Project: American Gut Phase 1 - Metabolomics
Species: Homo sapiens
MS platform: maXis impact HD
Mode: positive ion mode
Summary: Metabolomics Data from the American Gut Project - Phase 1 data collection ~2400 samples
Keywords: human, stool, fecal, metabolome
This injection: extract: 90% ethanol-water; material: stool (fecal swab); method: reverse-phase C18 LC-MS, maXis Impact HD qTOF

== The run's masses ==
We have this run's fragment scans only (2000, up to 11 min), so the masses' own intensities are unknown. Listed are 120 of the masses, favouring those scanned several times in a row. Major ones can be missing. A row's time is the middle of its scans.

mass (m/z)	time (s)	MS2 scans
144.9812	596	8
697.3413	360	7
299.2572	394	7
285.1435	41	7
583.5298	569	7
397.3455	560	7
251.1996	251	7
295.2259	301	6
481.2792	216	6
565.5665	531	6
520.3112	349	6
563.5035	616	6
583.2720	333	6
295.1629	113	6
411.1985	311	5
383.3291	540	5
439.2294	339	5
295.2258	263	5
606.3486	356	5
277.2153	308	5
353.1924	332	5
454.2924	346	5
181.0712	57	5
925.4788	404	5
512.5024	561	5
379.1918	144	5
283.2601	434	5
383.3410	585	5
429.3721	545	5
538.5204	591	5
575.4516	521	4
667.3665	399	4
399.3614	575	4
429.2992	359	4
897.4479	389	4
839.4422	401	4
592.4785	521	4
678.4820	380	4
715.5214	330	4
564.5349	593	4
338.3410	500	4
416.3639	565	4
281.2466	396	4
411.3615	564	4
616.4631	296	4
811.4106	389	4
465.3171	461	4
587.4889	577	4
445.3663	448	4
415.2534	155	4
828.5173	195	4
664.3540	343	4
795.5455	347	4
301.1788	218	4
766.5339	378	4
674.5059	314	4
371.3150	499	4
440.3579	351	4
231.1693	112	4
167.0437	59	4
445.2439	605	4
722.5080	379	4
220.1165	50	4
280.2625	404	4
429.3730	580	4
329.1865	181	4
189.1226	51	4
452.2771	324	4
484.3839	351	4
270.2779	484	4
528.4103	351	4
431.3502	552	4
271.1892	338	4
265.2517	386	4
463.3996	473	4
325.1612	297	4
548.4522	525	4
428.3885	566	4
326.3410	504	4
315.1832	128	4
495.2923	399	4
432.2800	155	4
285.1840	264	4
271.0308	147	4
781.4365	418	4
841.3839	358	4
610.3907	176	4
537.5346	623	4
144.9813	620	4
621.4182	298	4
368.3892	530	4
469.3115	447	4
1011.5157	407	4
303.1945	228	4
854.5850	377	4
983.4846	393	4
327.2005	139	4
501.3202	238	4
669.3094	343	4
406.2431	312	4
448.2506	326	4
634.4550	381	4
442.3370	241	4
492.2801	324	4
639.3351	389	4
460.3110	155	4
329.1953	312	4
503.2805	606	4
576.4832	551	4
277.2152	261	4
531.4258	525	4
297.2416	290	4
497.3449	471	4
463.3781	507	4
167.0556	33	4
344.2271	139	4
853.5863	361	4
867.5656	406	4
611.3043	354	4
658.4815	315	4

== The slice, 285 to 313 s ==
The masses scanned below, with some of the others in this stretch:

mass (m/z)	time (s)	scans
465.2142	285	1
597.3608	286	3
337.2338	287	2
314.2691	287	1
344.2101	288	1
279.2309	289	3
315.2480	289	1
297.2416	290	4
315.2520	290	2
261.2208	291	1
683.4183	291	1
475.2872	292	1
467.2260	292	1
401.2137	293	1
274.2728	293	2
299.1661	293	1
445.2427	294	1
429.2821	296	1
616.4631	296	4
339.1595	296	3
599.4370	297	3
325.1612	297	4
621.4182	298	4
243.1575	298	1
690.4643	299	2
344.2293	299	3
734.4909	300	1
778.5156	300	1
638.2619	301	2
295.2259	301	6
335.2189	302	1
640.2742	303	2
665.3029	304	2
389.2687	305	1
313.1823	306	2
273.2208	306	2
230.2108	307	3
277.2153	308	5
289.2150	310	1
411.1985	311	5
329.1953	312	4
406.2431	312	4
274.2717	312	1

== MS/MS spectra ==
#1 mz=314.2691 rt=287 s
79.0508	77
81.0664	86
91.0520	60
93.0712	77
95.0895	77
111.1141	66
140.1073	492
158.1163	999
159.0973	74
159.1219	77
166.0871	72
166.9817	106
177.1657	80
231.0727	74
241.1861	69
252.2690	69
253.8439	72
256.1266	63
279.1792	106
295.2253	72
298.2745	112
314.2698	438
Best ion formula, uncertain: C18H36NO3+. Confidence 0.68.
Fragment ions: 158.1163 C8H16NO2+ (C10H20O lost) | 314.2698 C18H36NO3+ (precursor)

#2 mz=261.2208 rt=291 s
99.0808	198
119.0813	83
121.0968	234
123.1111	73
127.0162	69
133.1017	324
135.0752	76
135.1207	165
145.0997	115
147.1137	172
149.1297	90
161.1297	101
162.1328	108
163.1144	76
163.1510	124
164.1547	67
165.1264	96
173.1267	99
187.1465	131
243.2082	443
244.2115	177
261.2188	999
Composition C18H29O+; not identified further.

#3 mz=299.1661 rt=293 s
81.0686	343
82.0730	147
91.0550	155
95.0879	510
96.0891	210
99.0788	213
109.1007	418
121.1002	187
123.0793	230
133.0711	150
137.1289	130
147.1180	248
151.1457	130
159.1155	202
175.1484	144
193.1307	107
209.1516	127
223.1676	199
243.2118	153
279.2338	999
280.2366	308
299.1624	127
Small ions: 123.0793 C8H11O+, 121.1002 C9H13+, 109.1007 C8H13+, 81.0686 C6H9+.

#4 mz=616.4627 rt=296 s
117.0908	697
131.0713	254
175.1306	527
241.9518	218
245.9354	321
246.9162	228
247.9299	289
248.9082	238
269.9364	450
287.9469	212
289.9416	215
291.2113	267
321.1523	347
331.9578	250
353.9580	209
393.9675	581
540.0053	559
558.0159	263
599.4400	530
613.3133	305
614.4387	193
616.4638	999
Small ions: 117.0908 C6H13O2+.

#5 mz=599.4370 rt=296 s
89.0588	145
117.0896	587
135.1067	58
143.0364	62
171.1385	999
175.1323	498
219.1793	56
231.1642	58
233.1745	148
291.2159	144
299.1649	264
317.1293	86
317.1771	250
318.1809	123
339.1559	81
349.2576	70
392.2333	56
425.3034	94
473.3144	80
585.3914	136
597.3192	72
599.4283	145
Best ion formula, uncertain: C30H63O11+. A better scan would help confirm this.

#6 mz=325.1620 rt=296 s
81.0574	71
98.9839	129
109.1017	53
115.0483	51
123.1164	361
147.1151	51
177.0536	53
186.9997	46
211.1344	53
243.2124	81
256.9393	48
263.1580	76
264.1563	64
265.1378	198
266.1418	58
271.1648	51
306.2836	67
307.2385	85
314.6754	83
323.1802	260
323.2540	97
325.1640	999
Small ions: 147.1151 C11H15+, 123.1164 C9H15+.

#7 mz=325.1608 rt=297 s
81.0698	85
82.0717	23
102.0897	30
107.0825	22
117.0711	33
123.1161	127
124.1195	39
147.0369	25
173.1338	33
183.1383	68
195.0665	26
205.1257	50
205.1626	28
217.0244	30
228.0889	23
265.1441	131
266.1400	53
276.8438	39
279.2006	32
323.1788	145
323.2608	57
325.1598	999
Best ion formula, uncertain: C15H26NaO6+. A better scan would help confirm this.

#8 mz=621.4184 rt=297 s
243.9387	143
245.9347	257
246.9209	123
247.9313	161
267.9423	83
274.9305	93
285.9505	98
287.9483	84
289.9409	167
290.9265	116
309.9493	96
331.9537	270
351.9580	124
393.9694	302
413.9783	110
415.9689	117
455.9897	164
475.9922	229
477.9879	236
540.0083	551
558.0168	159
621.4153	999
Best ion formula, uncertain: C30H62NaO11+. Another ion of the same compound would help confirm this. Some main peaks are unassigned, so the spectrum may be mixed.

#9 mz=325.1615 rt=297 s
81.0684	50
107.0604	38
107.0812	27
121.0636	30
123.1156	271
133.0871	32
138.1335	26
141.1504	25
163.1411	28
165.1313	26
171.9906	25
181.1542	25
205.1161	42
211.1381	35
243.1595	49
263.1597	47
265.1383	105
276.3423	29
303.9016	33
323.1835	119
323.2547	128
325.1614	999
Neutral losses: C2H4O2 to 265.1383. Small ions: 123.1156 C9H15+.

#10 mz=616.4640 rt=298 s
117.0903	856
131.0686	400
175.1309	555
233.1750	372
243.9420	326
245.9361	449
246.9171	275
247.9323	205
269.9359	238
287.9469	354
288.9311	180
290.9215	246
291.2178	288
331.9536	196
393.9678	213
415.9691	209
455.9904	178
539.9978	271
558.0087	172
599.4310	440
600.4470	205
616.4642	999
Small ions: 117.0903 C6H13O2+.

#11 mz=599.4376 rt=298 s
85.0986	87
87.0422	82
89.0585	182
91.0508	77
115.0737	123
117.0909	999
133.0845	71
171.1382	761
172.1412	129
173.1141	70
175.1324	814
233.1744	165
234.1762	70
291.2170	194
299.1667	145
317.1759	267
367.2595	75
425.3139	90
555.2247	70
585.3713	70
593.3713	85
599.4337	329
Tentatively PPG (10), CC(O)COC(C)COC(C)COC(C)COC(C)COC(C)COC(C)COC(C)COC(C)COC(C)CO (C30H62O11, [M+H]+). A better scan would help confirm this. Confidence 0.56.
Possible structures for C30H62O11 [M+H]+ (probability): PPG (10), CC(O)COC(C)COC(C)COC(C)COC(C)COC(C)COC(C)COC(C)COC(C)COC(C)CO 0.56 | CC(O)COC(C)COC(C)COC(C)COC(C)COCC(C)OCC(C)OCC(C)OCC(C)OCC(C)O 0.16 | not listed 0.28
Fragment ions: 89.0585 C4H9O2+ | 115.0737 C6H11O2+ | 117.0909 C6H13O2+ | 133.0845 C6H13O3+ | 175.1324 C9H19O3+ | 299.1667 C12H27O8+ | 599.4337 C30H63O11+ (precursor)

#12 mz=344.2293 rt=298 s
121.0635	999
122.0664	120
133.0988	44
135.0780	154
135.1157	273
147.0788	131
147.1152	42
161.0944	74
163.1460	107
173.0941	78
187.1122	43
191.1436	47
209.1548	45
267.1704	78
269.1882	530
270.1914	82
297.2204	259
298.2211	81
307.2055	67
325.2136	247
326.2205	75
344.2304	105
Small ions: 163.1460 C12H19+, 135.1157 C10H15+.

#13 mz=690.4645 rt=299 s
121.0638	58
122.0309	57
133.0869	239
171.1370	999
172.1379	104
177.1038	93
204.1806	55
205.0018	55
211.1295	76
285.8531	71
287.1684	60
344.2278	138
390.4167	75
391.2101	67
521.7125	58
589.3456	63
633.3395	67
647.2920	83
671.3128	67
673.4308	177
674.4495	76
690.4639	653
Small ions: 171.1370 C10H19O2+, 121.0638 C8H9O+.

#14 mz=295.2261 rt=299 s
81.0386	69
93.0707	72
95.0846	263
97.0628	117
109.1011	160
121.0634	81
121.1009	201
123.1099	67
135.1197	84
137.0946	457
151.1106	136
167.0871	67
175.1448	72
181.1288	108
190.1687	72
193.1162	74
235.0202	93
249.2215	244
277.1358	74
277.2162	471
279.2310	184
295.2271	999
Small ions: 151.1106 C10H15O+, 95.0846 C7H11+.

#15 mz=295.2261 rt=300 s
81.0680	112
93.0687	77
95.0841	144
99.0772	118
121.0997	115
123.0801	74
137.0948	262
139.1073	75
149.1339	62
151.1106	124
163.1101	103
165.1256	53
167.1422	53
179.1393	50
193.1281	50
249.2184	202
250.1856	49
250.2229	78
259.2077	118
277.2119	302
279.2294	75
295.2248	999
Composition C18H31O3+; not identified further.

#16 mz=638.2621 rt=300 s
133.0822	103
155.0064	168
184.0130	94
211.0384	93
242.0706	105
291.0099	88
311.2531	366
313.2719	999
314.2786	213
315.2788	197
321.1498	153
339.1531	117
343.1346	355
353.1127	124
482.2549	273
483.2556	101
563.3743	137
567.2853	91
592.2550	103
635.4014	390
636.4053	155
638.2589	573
Neutral losses: CH2O2 to 592.2550.

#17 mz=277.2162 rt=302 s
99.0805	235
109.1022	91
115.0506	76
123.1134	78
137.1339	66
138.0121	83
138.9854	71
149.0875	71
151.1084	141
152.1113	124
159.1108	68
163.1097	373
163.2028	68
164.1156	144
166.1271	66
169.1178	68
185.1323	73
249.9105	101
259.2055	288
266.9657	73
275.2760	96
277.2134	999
Best ion formula, uncertain: C18H29O2+. Another ion of the same compound would help confirm this.

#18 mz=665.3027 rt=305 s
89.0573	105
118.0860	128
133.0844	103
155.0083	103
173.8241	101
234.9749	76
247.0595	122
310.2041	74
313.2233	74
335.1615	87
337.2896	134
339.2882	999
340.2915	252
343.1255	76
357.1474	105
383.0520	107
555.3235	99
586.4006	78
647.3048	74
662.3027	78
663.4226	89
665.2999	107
Small ions: 118.0860 C5H12NO2+.

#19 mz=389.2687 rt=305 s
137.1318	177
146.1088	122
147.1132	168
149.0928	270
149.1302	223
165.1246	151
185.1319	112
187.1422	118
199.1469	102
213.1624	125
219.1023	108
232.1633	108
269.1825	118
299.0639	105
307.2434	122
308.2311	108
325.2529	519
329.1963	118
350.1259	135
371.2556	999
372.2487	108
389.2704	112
Composition C24H37O4+; not identified further. A better scan would help confirm this.

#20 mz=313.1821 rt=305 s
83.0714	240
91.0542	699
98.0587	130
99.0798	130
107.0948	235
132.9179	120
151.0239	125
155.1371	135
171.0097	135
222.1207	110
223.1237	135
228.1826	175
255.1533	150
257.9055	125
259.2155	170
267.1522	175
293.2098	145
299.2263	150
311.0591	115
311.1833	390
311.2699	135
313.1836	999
Small ions: 99.0798 C6H11O+, 91.0542 C7H7+. Commonly read as 91.0542 (benzyl or tropylium), though other structures fit.

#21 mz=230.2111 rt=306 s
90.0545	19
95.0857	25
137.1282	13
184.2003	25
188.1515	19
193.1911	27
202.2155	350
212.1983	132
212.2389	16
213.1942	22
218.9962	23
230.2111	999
Ranked ion formulas (unconfirmed): C13H28NO2+ 0.91. The first would be C13H27NO2 as [M+H]+. If C13H28NO2+: assigned ions: 212.1983 C13H26NO+, 202.2155 C12H28NO+, 95.0857 C7H11+, 90.0545 C3H8NO2+. Neutral losses: CO to 202.2155.

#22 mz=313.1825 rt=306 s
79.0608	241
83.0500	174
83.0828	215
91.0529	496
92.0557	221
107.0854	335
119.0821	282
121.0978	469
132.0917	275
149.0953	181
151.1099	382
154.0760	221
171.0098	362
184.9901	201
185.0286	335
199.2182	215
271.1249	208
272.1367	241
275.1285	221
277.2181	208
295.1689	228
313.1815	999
Best ion formula, uncertain: C17H29O3S+. Some main peaks are unassigned, so the spectrum may be mixed.

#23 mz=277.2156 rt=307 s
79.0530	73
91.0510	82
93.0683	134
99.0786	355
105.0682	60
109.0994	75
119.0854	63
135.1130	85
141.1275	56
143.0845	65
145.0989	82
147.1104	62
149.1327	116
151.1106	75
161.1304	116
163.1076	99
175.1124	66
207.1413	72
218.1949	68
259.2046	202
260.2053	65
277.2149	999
Composition C18H29O2+; not identified further.

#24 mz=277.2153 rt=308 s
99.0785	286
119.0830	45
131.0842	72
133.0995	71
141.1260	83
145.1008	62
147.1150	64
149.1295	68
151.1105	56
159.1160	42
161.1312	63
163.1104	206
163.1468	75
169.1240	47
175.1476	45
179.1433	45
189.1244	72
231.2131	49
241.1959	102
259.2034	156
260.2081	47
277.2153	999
Composition C18H29O2+; not identified further. A better scan would help confirm this. Confidence 0.97.
Fragment ions: 131.0842 C10H11+ (C8H18O2 lost) | 133.0995 C10H13+ (C8H16O2 lost) | 141.1260 C9H17O+ (C9H12O lost) | 145.1008 C11H13+ (C7H16O2 lost) | 147.1150 C11H15+ (C7H14O2 lost) | 151.1105 C10H15O+ (C8H14O lost) | 159.1160 C12H15+ (C6H14O2 lost) | 161.1312 C12H17+ (C6H12O2 lost) | 163.1104 C11H15O+ (C7H14O lost) | 163.1468 C12H19+ (C6H10O2 lost) | 175.1476 C13H19+ (C5H10O2 lost) | 259.2034 C18H27O+ (H2O lost) | 277.2153 C18H29O2+ (precursor)

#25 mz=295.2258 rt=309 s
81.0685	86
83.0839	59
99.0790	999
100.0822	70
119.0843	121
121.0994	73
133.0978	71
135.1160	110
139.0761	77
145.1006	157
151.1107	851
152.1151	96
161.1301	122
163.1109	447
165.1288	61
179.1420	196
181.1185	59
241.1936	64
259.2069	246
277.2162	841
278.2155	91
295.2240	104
Ion C18H31O3+, likely [M+H]+ of C18H30O3; structure open. Confidence 0.83.
Fragment ions: 81.0685 C6H9+ | 83.0839 C6H11+ | 99.0790 C6H11O+ (C12H20O2 lost) | 119.0843 C9H11+ (C9H20O3 lost) | 121.0994 C9H13+ (C9H18O3 lost) | 135.1160 C10H15+ (C8H16O3 lost) | 145.1006 C11H13+ | 151.1107 C10H15O+ (C8H16O2 lost) | 163.1109 C11H15O+ (C7H16O2 lost) | 179.1420 C12H19O+ (C6H12O2 lost) | 241.1936 C18H25+ (3 H2O lost) | 295.2240 C18H31O3+ (precursor)

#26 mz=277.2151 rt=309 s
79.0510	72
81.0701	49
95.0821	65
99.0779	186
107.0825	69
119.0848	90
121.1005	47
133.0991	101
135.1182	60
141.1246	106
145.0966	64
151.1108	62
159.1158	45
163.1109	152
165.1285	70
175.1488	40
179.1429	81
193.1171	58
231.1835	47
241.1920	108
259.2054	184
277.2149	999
Composition C18H29O2+; not identified further. Another ion of the same compound would help confirm this.

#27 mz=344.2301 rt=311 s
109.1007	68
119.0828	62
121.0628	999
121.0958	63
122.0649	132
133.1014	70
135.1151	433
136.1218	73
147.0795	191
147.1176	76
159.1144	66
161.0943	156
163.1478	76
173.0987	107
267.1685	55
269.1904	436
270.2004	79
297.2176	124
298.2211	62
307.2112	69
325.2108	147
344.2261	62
Small ions: 135.1151 C10H15+, 121.0958 C4H13N2O2+, 109.1007 C8H13+.

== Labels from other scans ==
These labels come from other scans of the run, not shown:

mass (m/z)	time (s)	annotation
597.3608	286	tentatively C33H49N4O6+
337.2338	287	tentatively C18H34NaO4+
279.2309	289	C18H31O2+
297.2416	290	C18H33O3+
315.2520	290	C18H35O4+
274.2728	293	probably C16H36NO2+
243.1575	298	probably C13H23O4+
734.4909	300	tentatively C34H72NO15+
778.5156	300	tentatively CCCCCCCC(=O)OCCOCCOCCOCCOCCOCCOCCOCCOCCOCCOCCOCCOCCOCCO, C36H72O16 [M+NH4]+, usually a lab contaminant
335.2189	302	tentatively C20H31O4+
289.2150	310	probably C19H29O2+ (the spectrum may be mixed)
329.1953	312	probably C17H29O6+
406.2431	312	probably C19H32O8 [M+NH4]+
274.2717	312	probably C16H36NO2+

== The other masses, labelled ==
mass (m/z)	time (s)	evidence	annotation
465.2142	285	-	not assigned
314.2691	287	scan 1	tentatively C18H36NO3+
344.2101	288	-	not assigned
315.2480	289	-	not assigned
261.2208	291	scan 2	probably C18H29O+
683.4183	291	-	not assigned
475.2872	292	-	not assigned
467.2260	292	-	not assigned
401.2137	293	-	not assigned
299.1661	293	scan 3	not assigned
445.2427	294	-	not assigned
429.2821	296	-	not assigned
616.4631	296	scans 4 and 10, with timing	probably [M+NH4]+ of the molecule that gives 599.4370 (tentatively PPG (10)), usually a lab contaminant
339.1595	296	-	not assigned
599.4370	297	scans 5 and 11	tentatively PPG (10), C30H62O11 [M+H]+, usually a lab contaminant
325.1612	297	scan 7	tentatively C15H26NaO6+
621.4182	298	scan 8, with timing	probably [M+Na]+ of the molecule that gives 599.4370 (tentatively PPG (10)), usually a lab contaminant
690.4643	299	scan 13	not assigned
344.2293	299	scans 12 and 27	not assigned
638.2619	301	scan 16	not assigned
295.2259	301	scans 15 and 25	probably C18H30O3 [M+H]+
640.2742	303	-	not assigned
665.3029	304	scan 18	not assigned
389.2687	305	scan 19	probably C24H37O4+
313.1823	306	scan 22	tentatively C17H29O3S+ (the spectrum may be mixed)
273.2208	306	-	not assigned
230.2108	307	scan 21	not assigned
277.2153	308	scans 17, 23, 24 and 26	tentatively C18H29O2+
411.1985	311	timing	probably [M+Na]+ of the molecule that gives 406.2431 (C19H32O8)

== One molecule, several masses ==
- At 297 s, 3 masses probably come from one molecule, tentatively PPG (10) (C30H62O11), usually a lab contaminant: 599.4370 [M+H]+, 621.4182 [M+Na]+ and 616.4631 [M+NH4]+.
- At 312 s, 2 masses probably come from one molecule, C19H32O8: 406.2431 [M+NH4]+ and 411.1985 [M+Na]+.